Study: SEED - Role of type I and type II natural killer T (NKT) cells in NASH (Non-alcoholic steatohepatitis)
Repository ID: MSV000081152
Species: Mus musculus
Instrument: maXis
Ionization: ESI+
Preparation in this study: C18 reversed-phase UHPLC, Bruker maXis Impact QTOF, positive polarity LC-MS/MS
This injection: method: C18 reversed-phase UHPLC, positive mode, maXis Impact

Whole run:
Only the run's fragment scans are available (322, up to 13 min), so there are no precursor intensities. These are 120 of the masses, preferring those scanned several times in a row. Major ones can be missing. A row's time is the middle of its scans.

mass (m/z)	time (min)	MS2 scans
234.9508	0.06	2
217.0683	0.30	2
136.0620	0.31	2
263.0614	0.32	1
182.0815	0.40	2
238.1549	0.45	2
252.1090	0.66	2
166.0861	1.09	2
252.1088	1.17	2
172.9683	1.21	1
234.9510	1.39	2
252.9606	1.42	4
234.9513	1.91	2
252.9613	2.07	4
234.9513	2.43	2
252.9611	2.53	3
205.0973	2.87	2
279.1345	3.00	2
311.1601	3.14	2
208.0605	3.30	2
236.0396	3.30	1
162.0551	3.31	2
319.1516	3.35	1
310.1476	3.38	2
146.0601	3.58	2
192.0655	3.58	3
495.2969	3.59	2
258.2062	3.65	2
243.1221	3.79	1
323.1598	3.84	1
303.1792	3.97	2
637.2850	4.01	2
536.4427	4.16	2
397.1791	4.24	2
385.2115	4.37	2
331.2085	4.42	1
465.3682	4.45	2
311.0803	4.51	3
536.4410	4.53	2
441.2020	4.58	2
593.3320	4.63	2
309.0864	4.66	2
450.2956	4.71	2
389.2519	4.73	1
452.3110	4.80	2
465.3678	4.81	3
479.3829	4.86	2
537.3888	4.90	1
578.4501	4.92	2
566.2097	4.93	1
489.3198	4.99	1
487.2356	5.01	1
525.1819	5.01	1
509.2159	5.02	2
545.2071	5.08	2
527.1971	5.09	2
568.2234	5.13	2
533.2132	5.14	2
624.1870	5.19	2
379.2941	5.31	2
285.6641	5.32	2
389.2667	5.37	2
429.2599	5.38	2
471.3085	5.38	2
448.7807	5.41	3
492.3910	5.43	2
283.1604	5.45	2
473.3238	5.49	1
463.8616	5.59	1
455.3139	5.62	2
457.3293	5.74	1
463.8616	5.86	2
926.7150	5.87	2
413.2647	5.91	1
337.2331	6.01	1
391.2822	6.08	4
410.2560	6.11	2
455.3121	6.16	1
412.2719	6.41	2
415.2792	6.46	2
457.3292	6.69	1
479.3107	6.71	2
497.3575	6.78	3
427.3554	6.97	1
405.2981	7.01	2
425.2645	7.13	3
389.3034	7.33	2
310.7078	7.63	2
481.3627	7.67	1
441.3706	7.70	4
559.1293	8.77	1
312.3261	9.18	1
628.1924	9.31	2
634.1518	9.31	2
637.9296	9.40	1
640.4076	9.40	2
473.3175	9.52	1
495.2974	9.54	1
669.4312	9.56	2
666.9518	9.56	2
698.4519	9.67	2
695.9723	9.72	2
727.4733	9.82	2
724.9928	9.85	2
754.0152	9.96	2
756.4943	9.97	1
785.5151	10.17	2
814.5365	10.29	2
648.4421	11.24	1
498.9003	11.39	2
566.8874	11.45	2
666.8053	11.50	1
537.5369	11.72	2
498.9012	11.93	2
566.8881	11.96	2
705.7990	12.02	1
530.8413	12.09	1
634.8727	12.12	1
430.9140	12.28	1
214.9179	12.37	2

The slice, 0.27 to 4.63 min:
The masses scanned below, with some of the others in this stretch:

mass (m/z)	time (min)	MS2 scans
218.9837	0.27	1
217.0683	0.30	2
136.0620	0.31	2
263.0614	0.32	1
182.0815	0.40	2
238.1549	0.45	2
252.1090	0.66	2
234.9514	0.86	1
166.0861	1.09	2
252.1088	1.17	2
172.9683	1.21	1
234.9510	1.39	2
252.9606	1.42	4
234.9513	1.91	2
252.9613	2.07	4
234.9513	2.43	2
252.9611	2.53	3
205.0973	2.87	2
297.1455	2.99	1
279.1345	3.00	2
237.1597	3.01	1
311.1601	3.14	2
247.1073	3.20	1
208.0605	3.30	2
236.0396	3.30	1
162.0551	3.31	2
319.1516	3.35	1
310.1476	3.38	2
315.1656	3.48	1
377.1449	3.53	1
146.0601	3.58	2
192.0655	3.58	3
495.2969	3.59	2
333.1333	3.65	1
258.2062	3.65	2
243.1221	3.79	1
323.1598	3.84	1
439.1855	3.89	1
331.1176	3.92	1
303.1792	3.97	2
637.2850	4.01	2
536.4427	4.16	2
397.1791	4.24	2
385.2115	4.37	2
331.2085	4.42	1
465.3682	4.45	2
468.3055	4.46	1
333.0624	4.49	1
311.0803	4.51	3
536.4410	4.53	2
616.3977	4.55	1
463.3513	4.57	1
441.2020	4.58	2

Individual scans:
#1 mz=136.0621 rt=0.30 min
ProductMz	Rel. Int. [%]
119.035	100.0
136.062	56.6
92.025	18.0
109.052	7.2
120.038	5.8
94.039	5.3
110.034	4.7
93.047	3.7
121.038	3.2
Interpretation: Neutral formula C5H5N5 ([M+H]+); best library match Adenine, SMILES Nc1ncnc2[nH]cnc12. Isomers are not excluded. Class: Imidazopyrimidines.
Peaks: 92.025 C4H2N3+ (loss of CH4N2); 94.039 C4H4N3+ (loss of CH2N2); 109.052 C4H5N4+ (loss of HCN); 119.035 C5H3N4+ (loss of NH3); 136.062 C5H6N5+ precursor

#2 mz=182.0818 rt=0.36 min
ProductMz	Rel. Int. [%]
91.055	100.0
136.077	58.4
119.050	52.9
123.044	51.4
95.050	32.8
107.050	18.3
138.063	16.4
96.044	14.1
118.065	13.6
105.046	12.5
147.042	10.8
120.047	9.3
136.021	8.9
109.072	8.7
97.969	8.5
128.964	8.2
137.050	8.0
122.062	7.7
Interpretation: Level 3: C9H11NO3 | [M+H]+ | Tyrosine or isomer | NC(Cc1ccc(O)cc1)C(=O)O. Belongs to Organic acids and derivatives > Carboxylic acids and derivatives.
Peaks: 91.055 C7H7+ (loss of C2H5NO3); 95.050 C6H7O+ (loss of C3H5NO2); 107.050 C7H7O+ (loss of C2H5NO2); 118.065 C8H8N+ (loss of CH2O2 + H2O); 119.050 C8H7O+ (loss of CH5NO2); 123.044 C7H7O2+ (loss of C2H5NO); 136.077 C8H10NO+ (loss of CH2O2); 147.042 C9H7O2+ (loss of H2O + NH3)

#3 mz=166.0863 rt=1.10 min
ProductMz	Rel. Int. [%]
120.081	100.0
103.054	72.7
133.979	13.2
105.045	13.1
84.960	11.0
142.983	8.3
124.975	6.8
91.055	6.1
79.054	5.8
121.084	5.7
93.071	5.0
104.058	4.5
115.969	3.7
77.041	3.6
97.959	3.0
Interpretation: C9H11NO2, seen as [M+H]+; assigned to Phenylalanine, NC(Cc1ccccc1)C(=O)O. (p = 0.91). Likely class: Carboxylic acids and derivatives.
Peaks: 79.054 C6H7+ (*c1ccccc1); 91.055 C7H7+ benzyl/tropylium; 93.071 C7H9+ (*Cc1ccccc1); 103.054 C8H7+ (loss of CH5NO2); 120.081 C8H10N+ phenylalanine immonium
Chance of each structure for C9H11NO2 [M+H]+: Phenylalanine, NC(Cc1ccccc1)C(=O)O: 0.91; something else: 0.09

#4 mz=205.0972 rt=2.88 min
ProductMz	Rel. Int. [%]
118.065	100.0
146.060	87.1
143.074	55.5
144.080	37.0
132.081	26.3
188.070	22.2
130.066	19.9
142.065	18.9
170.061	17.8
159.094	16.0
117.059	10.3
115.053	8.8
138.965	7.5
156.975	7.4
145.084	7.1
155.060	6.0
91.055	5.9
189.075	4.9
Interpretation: Putatively Tryptophan (C11H12N2O2, [M+H]+): NC(Cc1c[nH]c2ccccc12)C(=O)O. Class: Indoles and derivatives.
Peaks: 91.055 C7H7+; 115.053 C9H7+ (loss of C2H6N2O2); 118.065 C8H8N+ (*c1c[nH]c2ccccc12); 130.066 C9H8N+ indolylmethyl (quinolinium); 132.081 C9H10N+ (*Cc1c[nH]c2ccccc12); 142.065 C10H8N+ (loss of CH5NO2); 144.080 C10H10N+ (loss of CH3NO2); 146.060 C9H8NO+ (loss of C2H5NO); 170.061 C11H8NO+ (loss of H2O + NH3); 188.070 C11H10NO2+ (loss of NH3)

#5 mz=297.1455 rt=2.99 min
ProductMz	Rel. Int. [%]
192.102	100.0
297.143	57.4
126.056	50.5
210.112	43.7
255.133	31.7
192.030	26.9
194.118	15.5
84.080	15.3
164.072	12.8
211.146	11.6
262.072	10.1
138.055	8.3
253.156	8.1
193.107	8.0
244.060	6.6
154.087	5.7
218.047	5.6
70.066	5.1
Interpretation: Ion C14H21N2O5+, likely [M+H]+ of C14H20N2O5; structure open. (p = 0.93). Likely class: Carboxylic acids and derivatives.
Peaks: 70.066 C4H8N+; 84.080 C5H10N+; 126.056 C6H8NO2+; 138.055 C7H8NO2+; 154.087 C8H12NO2+; 164.072 C9H10NO2+; 192.102 C11H14NO2+; 194.118 C11H16NO2+; 210.112 C11H16NO3+ (loss of C3H5NO2); 211.146 C11H19N2O2+ (loss of C3H2O3); 253.156 C13H21N2O3+ (loss of CO2); 255.133 C12H19N2O4+ (loss of C2H2O); 297.143 C14H21N2O5+ precursor
Chance of each structure for C14H20N2O5 [M+H]+: CC(=O)NC(CCCCn1cc(O)c(=O)cc1C)C(=O)O (in silico): 0.07; CC(=O)NC(CCCCn1ccc(=O)c(O)c1C)C(=O)O (in silico): 0.05; CC(=O)NC(CCCCNCC(=O)c1ccco1)C(=O)O (in silico): 0.04; something else: 0.84

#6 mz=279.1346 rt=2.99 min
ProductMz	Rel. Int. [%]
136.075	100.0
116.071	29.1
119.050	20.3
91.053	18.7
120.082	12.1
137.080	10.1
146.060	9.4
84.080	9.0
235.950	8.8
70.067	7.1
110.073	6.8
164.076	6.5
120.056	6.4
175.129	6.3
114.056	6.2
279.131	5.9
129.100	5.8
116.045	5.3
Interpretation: Formula C14H18N2O4, ion [M+H]+. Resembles tyrosyl-proline (NC(Cc1ccc(O)cc1)C(=O)N1CCCC1C(=O)O) but not peak for peak; possibly an isomer.
Peaks: 70.067 C4H8N+; 84.080 C5H10N+; 91.053 C7H7+; 114.056 C5H8NO2+; 116.071 C5H10NO2+; 119.050 C8H7O+; 120.082 C8H10N+; 136.075 C8H10NO+; 279.131 C14H19N2O4+ precursor

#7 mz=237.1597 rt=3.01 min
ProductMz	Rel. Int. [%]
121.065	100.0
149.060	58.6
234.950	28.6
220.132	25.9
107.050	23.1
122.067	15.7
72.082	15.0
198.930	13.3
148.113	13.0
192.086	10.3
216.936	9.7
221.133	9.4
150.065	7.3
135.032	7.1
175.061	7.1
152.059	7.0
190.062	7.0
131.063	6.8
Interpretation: Ion C13H21N2O2+, likely [M+H]+ of C13H20N2O2; structure open. (p = 0.96). Likely class: Benzene and substituted derivatives.
Peaks: 72.082 C4H10N+; 107.050 C7H7O+; 121.065 C8H9O+; 148.113 C10H14N+ (loss of C3H7NO2); 149.060 C9H9O2+ (loss of C4H12N2); 220.132 C13H18NO2+ (loss of NH3)
Chance of each structure for C13H20N2O2 [M+H]+: NCCCCNC(=O)CCc1cccc(O)c1 (in silico): 0.17; N-(4-aminobutyl)-3-(2-hydroxyphenyl)propanamide, NCCCCNC(=O)CCc1ccccc1O: 0.05; something else: 0.78

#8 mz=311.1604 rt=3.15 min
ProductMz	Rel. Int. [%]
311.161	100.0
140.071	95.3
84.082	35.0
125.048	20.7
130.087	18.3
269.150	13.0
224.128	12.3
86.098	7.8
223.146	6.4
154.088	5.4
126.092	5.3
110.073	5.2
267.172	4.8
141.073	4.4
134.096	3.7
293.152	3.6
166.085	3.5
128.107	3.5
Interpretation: Ion C15H23N2O5+, likely [M+H]+ of C15H22N2O5; structure open. (p = 0.94). Likely class: Carboxylic acids and derivatives.
Peaks: 84.082 C5H10N+; 86.098 C5H12N+; 126.092 C7H12NO+; 130.087 C6H12NO2+; 140.071 C7H10NO2+; 223.146 C12H19N2O2+ (loss of C3H4O3); 224.128 C12H18NO3+ (loss of C3H5NO2); 267.172 C14H23N2O3+ (loss of CO2); 269.150 C13H21N2O4+ (loss of C2H2O); 311.161 C15H23N2O5+ precursor
Chance of each structure for C15H22N2O5 [M+H]+: COc1cn(CCCCC(NC(C)=O)C(=O)O)c(C)cc1=O (in silico): 0.07; CCc1c(O)c(=O)ccn1CCCCC(NC(C)=O)C(=O)O (in silico): 0.03; something else: 0.90

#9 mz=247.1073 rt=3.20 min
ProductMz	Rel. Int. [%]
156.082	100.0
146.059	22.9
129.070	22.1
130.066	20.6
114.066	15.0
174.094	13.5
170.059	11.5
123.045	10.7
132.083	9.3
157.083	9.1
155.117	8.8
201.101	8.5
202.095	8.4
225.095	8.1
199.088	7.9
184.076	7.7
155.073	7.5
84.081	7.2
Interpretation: Ion C13H15N2O3+, likely [M+H]+ of C13H14N2O3; structure open. (p = 0.94).
Peaks: 84.081 C5H10N+; 123.045 C7H7O2+; 129.070 C10H9+; 130.066 C9H8N+; 146.059 C9H8NO+; 156.082 C11H10N+ (loss of C2H5NO3); 170.059 C11H8NO+ (loss of C2H7NO2); 184.076 C12H10NO+ (loss of CH5NO2); 199.088 C12H11N2O+ (loss of CH4O2); 201.101 C12H13N2O+ (loss of CH2O2)
Chance of each structure for C13H14N2O3 [M+H]+: O=C(O)C1Cc2c([nH]c3ccccc23)C(CO)N1: 0.38; 3-(2-acetyl-1H-indol-3-yl)-2-aminopropanoic acid, CC(=O)c1[nH]c2ccccc2c1CC(N)C(=O)O: 0.04; 3-(3-acetylindol-3-yl)-2-aminopropanoic acid, CC(=O)C1(CC(N)C(=O)O)C=Nc2ccccc21: 0.03; something else: 0.55

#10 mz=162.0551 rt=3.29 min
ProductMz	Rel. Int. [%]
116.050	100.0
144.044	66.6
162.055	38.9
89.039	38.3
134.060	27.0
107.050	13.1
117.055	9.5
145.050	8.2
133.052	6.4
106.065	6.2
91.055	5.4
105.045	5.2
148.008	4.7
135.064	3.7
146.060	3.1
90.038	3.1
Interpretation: The ion is C9H8NO2+. (p = 1.00). Likely class: Quinolines and derivatives.
Peaks: 89.039 C7H5+ (loss of C2H3NO2); 91.055 C7H7+ (loss of C2HNO2); 106.065 C7H8N+ (loss of C2O2); 107.050 C7H7O+ (loss of C2HNO); 116.050 C8H6N+ (loss of CH2O2); 134.060 C8H8NO+ (loss of CO); 144.044 C9H6NO+ (loss of H2O); 162.055 C9H8NO2+ precursor

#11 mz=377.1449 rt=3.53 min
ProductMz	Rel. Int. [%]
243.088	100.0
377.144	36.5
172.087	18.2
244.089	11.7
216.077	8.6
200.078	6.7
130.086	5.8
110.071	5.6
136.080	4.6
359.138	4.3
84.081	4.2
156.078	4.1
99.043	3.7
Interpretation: Tentative: Riboflavin (C17H20N4O6, [M+H]+), Cc1cc2nc3c(=O)[nH]c(=O)nc-3n(CC(O)C(O)C(O)CO)c2cc1C, or a close isomer. Belongs to Organoheterocyclic compounds / Pteridines and derivatives.
Peaks: 99.043 C5H7O2+; 172.087 C10H10N3+; 359.138 C17H19N4O5+ (loss of H2O); 377.144 C17H21N4O6+ precursor

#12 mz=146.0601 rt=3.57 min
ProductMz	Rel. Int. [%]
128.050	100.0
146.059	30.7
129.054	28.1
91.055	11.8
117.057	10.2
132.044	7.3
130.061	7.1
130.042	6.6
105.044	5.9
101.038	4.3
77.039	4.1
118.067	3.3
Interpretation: The ion is C9H8NO+. (p = 1.00). Likely class: Isoquinolines and derivatives.
Peaks: 77.039 C6H5+ (loss of C3H3NO); 91.055 C7H7+ (loss of C2HNO); 101.038 C8H5+ (loss of CH3NO); 128.050 C9H6N+ (loss of H2O); 132.044 C8H6NO+ (loss of CH2); 146.059 C9H8NO+ precursor

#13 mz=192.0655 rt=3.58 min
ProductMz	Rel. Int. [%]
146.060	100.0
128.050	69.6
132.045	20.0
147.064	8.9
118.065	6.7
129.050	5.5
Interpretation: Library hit: (2-oxo-2,3-dihydro-1H-indol-3-yl)acetic acid; C10H9NO3; [M+H]+; O=C(O)CC1C(=O)Nc2ccccc21. The isomer 2-oxo-1,2,3,4-tetrahydroquinoline-4-carboxylic acid (O=C1CC(C(=O)O)c2ccccc2N1) fits about as well.
Peaks: 118.065 C8H8N+ (loss of C2H2O3); 128.050 C9H6N+ (loss of CH2O2 + H2O); 132.045 C8H6NO+ (loss of C2H4O2); 146.060 C9H8NO+ (loss of CH2O2)

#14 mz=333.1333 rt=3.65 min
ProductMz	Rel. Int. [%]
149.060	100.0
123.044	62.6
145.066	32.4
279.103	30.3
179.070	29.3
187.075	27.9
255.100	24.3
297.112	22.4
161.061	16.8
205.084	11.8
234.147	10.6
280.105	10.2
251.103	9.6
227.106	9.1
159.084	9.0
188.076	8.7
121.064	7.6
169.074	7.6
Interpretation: The ion is C18H21O6+. (p = 1.00).
Peaks: 121.064 C8H9O+; 123.044 C7H7O2+; 145.066 C10H9O+; 149.060 C9H9O2+; 161.061 C10H9O2+; 179.070 C10H11O3+; 187.075 C12H11O2+; 205.084 C12H13O3+; 227.106 C15H15O2+; 255.100 C16H15O3+ (loss of C2H6O3); 279.103 C18H15O3+ (loss of 3 H2O); 297.112 C18H17O4+ (loss of 2 H2O)

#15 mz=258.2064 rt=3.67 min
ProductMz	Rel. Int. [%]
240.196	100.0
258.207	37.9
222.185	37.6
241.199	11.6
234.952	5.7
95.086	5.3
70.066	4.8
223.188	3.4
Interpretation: Ion C14H28NO3+, likely [M+H]+ of C14H27NO3; structure open. (p = 0.93).
Peaks: 70.066 C4H8N+; 95.086 C7H11+; 222.185 C14H24NO+ (loss of 2 H2O); 240.196 C14H26NO2+ (loss of H2O); 258.207 C14H28NO3+ precursor
Chance of each structure for C14H27NO3 [M+H]+: CC1NC(CCCCCCCC(=O)O)CCC1O: 0.21; something else: 0.79

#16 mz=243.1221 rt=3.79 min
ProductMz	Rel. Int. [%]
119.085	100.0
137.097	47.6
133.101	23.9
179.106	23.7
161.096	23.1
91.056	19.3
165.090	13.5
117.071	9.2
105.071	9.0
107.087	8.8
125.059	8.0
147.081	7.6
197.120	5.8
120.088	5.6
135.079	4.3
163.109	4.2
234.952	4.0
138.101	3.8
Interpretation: Ion C12H19O5+, likely [M+H]+ of C12H18O5; structure open. (p = 0.96).
Peaks: 91.056 C7H7+; 105.071 C8H9+; 107.087 C8H11+; 117.071 C9H9+; 119.085 C9H11+; 125.059 C7H9O2+; 133.101 C10H13+; 135.079 C9H11O+; 137.097 C9H13O+; 147.081 C10H11O+; 161.096 C11H13O+; 165.090 C10H13O2+ (loss of C2H6O3); 179.106 C11H15O2+ (loss of CH2O2 + H2O)

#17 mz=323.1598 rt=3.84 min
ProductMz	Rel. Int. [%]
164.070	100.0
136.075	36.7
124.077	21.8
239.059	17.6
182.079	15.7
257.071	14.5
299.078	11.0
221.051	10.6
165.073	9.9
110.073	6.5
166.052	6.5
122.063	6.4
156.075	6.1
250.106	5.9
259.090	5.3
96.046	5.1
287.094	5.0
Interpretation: The ion is C16H23N2O5+. (p = 0.98).
Peaks: 96.046 C5H6NO+; 124.077 C7H10NO+; 136.075 C8H10NO+; 164.070 C9H10NO2+; 182.079 C9H12NO3+; 250.106 C13H16NO4+ (loss of C3H7NO)

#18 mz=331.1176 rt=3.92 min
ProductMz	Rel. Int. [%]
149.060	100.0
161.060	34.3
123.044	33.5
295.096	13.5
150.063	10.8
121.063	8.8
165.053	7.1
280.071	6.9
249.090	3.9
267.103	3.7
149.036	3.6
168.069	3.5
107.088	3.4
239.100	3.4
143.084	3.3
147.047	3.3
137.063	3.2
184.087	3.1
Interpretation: Ion C18H19O6+, likely [M+H]+ of C18H18O6; structure open. (p = 0.95).
Peaks: 121.063 C8H9O+; 123.044 C7H7O2+; 149.060 C9H9O2+; 161.060 C10H9O2+; 165.053 C9H9O3+; 295.096 C18H15O4+ (loss of 2 H2O)
Chance of each structure for C18H18O6 [M+H]+: 3,4-bis[(3,4-dihydroxyphenyl)methyl]oxolan-2-one, O=C1OCC(Cc2ccc(O)c(O)c2)C1Cc1ccc(O)c(O)c1: 0.13; O=C1OCC(Cc2cc(O)cc(O)c2)C1Cc1cc(O)cc(O)c1 (in silico): 0.06; something else: 0.81

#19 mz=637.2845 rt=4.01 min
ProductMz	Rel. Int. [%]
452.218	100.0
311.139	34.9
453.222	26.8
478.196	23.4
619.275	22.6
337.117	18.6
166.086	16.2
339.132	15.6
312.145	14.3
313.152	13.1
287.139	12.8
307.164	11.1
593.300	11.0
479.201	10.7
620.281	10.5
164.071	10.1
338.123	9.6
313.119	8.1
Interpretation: Ion C33H41N4O9+, likely [M+H]+ of C33H40N4O9; structure open. (p = 0.94).
Peaks: 164.071 C9H10NO2+; 166.086 C9H12NO2+; 287.139 C16H19N2O3+; 311.139 C18H19N2O3+; 338.123 C16H20NO7+; 593.300 C32H41N4O7+ (loss of CO2); 619.275 C33H39N4O8+ (loss of H2O)
Chance of each structure for C33H40N4O9 [M+H]+: CC1=C(CCC(=O)O)C(=Cc2[nH]c(CC3NC(=O)C(C(O)CO)=C3C)c(C)c2CCC(=O)O)N=C1C=C1NC(=O)C(C)=C1CCO (in silico): 0.06; Cc1c(C=O)[nH]c(Cc2[nH]c3c(c2C)C(=O)C(C(=O)O)C3c2[nH]c(CC3NC(=O)C(CO)C3C)c(C)c2CCC(=O)O)c1CCO (in silico): 0.04; something else: 0.90

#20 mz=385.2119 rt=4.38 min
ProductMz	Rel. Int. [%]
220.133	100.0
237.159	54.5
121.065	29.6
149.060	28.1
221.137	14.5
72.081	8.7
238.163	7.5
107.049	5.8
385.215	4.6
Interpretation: The ion is C22H29N2O4+. (p = 0.99).
Peaks: 72.081 C4H10N+; 107.049 C7H7O+; 121.065 C8H9O+; 149.060 C9H9O2+; 220.133 C13H18NO2+; 237.159 C13H21N2O2+; 385.215 C22H29N2O4+ precursor

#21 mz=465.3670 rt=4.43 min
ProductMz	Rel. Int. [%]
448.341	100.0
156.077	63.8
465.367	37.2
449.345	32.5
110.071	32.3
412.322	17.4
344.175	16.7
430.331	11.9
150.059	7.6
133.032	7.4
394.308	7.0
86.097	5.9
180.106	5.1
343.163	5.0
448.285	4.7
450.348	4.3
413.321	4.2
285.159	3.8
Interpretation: Best ion formula, uncertain: C27H49N2O4+. (p = 0.59).
Peaks: 86.097 C5H12N+; 394.308 C27H40NO+; 412.322 C27H42NO2+ (loss of 2 H2O + NH3); 430.331 C27H44NO3+ (loss of H2O + NH3); 448.341 C27H46NO4+ (loss of NH3); 465.367 C27H49N2O4+ precursor

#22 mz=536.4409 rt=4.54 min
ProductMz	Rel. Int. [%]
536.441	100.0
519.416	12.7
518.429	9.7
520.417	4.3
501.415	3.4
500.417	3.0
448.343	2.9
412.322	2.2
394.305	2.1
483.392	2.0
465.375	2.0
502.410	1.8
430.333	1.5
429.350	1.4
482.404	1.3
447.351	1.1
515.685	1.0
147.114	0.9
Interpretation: Ion C31H58N3O4+, likely [M+H]+ of C31H57N3O4; structure open. (p = 0.94). Likely class: Steroids and steroid derivatives.
Peaks: 147.114 C6H15N2O2+; 394.305 C22H40N3O3+; 447.351 C28H47O4+ (loss of C3H11N3); 448.343 C27H46NO4+ (loss of C4H12N2); 483.392 C31H51N2O2+ (loss of 2 H2O + NH3); 500.417 C31H54N3O2+ (loss of 2 H2O); 518.429 C31H56N3O3+ (loss of H2O); 519.416 C31H55N2O4+ (loss of NH3); 536.441 C31H58N3O4+ precursor
Chance of each structure for C31H57N3O4 [M+H]+: CC(CCC(=O)NCCCNCCCCN)C1CCC2C3C(O)C(O)C4CC(O)CCC4(C)C3CCC12C (in silico): 0.11; Spermidine-CA, CC(CCC(=O)NCCCNCCCCN)C1CCC2C3C(O)CC4CC(O)CCC4(C)C3CC(O)C12C (in silico): 0.03; something else: 0.86

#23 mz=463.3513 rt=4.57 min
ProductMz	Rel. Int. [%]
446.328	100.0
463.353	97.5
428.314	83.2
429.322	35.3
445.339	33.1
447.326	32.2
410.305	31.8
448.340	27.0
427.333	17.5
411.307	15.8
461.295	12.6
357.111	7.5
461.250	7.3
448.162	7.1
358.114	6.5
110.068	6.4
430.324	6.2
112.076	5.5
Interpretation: The ion is C27H47N2O4+. (p = 1.00). Likely class: Steroids and steroid derivatives.
Peaks: 112.076 C6H10NO+; 410.305 C27H40NO2+ (loss of 2 H2O + NH3); 427.333 C27H43N2O2+ (loss of 2 H2O); 428.314 C27H42NO3+ (loss of H2O + NH3); 445.339 C27H45N2O3+ (loss of H2O); 446.328 C27H44NO4+ (loss of NH3); 447.326 C26H43N2O4+ (loss of CH4); 463.353 C27H47N2O4+ precursor
Chance of each structure for C27H46N2O4 [M+H]+: CC(CCC(=O)NCCCN)C1CCC2C3C(=O)CC4CC(O)CCC4(C)C3CC(O)C12C (in silico): 0.13; CC(CCC(=O)NCCCN)C1CCC2C3C(=O)C(O)C4CC(O)CCC4(C)C3CCC12C (in silico): 0.03; something else: 0.84

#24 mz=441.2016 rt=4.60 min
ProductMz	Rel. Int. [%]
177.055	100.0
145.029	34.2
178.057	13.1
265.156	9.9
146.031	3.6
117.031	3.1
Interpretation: C24H28N2O6, seen as [M+H]+. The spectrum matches Diferuloyl putrescine, COc1cc(C=CC(=O)NCCCCNC(=O)C=Cc2ccc(O)c(OC)c2)ccc1O (MSI level 2).
Peaks: 117.031 C3H5N2O3+; 145.029 C9H5O2+; 177.055 C10H9O3+ feruloyl acylium

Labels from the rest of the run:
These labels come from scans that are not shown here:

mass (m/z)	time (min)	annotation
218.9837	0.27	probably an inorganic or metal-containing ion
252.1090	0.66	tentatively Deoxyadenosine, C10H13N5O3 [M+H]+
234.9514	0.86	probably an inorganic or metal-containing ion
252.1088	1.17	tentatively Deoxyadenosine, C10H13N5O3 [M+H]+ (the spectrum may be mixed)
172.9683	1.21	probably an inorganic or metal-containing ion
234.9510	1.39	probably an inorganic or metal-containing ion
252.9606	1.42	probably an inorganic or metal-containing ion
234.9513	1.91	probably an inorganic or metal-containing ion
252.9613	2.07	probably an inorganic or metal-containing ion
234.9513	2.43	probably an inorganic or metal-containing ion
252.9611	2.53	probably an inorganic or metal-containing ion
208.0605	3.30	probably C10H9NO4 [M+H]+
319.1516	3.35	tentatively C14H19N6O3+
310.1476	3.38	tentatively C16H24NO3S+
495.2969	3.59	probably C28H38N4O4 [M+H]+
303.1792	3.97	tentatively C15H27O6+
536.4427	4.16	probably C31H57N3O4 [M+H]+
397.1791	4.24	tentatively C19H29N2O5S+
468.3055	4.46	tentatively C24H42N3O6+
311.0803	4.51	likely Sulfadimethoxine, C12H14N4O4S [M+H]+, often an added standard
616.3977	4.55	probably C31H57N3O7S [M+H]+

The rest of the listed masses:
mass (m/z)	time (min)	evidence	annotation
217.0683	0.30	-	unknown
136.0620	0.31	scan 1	putatively Adenine, C5H5N5 [M+H]+
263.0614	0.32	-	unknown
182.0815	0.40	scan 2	tentatively Tyrosine or an isomer, C9H11NO3 [M+H]+
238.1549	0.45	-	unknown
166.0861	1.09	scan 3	Phenylalanine, C9H11NO2 [M+H]+
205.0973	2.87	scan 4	putatively Tryptophan, C11H12N2O2 [M+H]+
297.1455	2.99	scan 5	probably C14H20N2O5 [M+H]+
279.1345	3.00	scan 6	tentatively tyrosyl-proline or an isomer, C14H18N2O4 [M+H]+
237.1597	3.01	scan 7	probably C13H20N2O2 [M+H]+
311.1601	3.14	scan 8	probably C15H22N2O5 [M+H]+
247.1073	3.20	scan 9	probably C13H14N2O3 [M+H]+
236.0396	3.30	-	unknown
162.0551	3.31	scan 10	C9H8NO2+
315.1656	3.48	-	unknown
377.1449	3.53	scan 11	tentatively Riboflavin or an isomer, C17H20N4O6 [M+H]+
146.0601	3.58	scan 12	C9H8NO+
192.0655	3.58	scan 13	putatively (2-oxo-2,3-dihydro-1H-indol-3-yl)acetic acid or an isomer, C10H9NO3 [M+H]+
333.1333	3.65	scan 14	C18H21O6+
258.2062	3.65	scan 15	probably C14H27NO3 [M+H]+
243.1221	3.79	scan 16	probably C12H18O5 [M+H]+
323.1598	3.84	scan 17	C16H23N2O5+
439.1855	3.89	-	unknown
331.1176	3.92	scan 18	probably C18H18O6 [M+H]+
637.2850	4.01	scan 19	probably C33H40N4O9 [M+H]+
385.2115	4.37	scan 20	C22H29N2O4+
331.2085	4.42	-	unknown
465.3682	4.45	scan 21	tentatively C27H49N2O4+
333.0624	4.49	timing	probably [M+Na]+ of the molecule that gives 311.0803 (likely Sulfadimethoxine), often an added standard
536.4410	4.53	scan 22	probably C31H57N3O4 [M+H]+
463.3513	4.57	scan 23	C27H47N2O4+
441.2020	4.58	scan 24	putatively Diferuloyl putrescine, C24H28N2O6 [M+H]+

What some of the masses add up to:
- At 4.51 min, 2 masses probably come from one molecule, likely Sulfadimethoxine (C12H14N4O4S), often an added standard: 311.0803 [M+H]+ and 333.0624 [M+Na]+.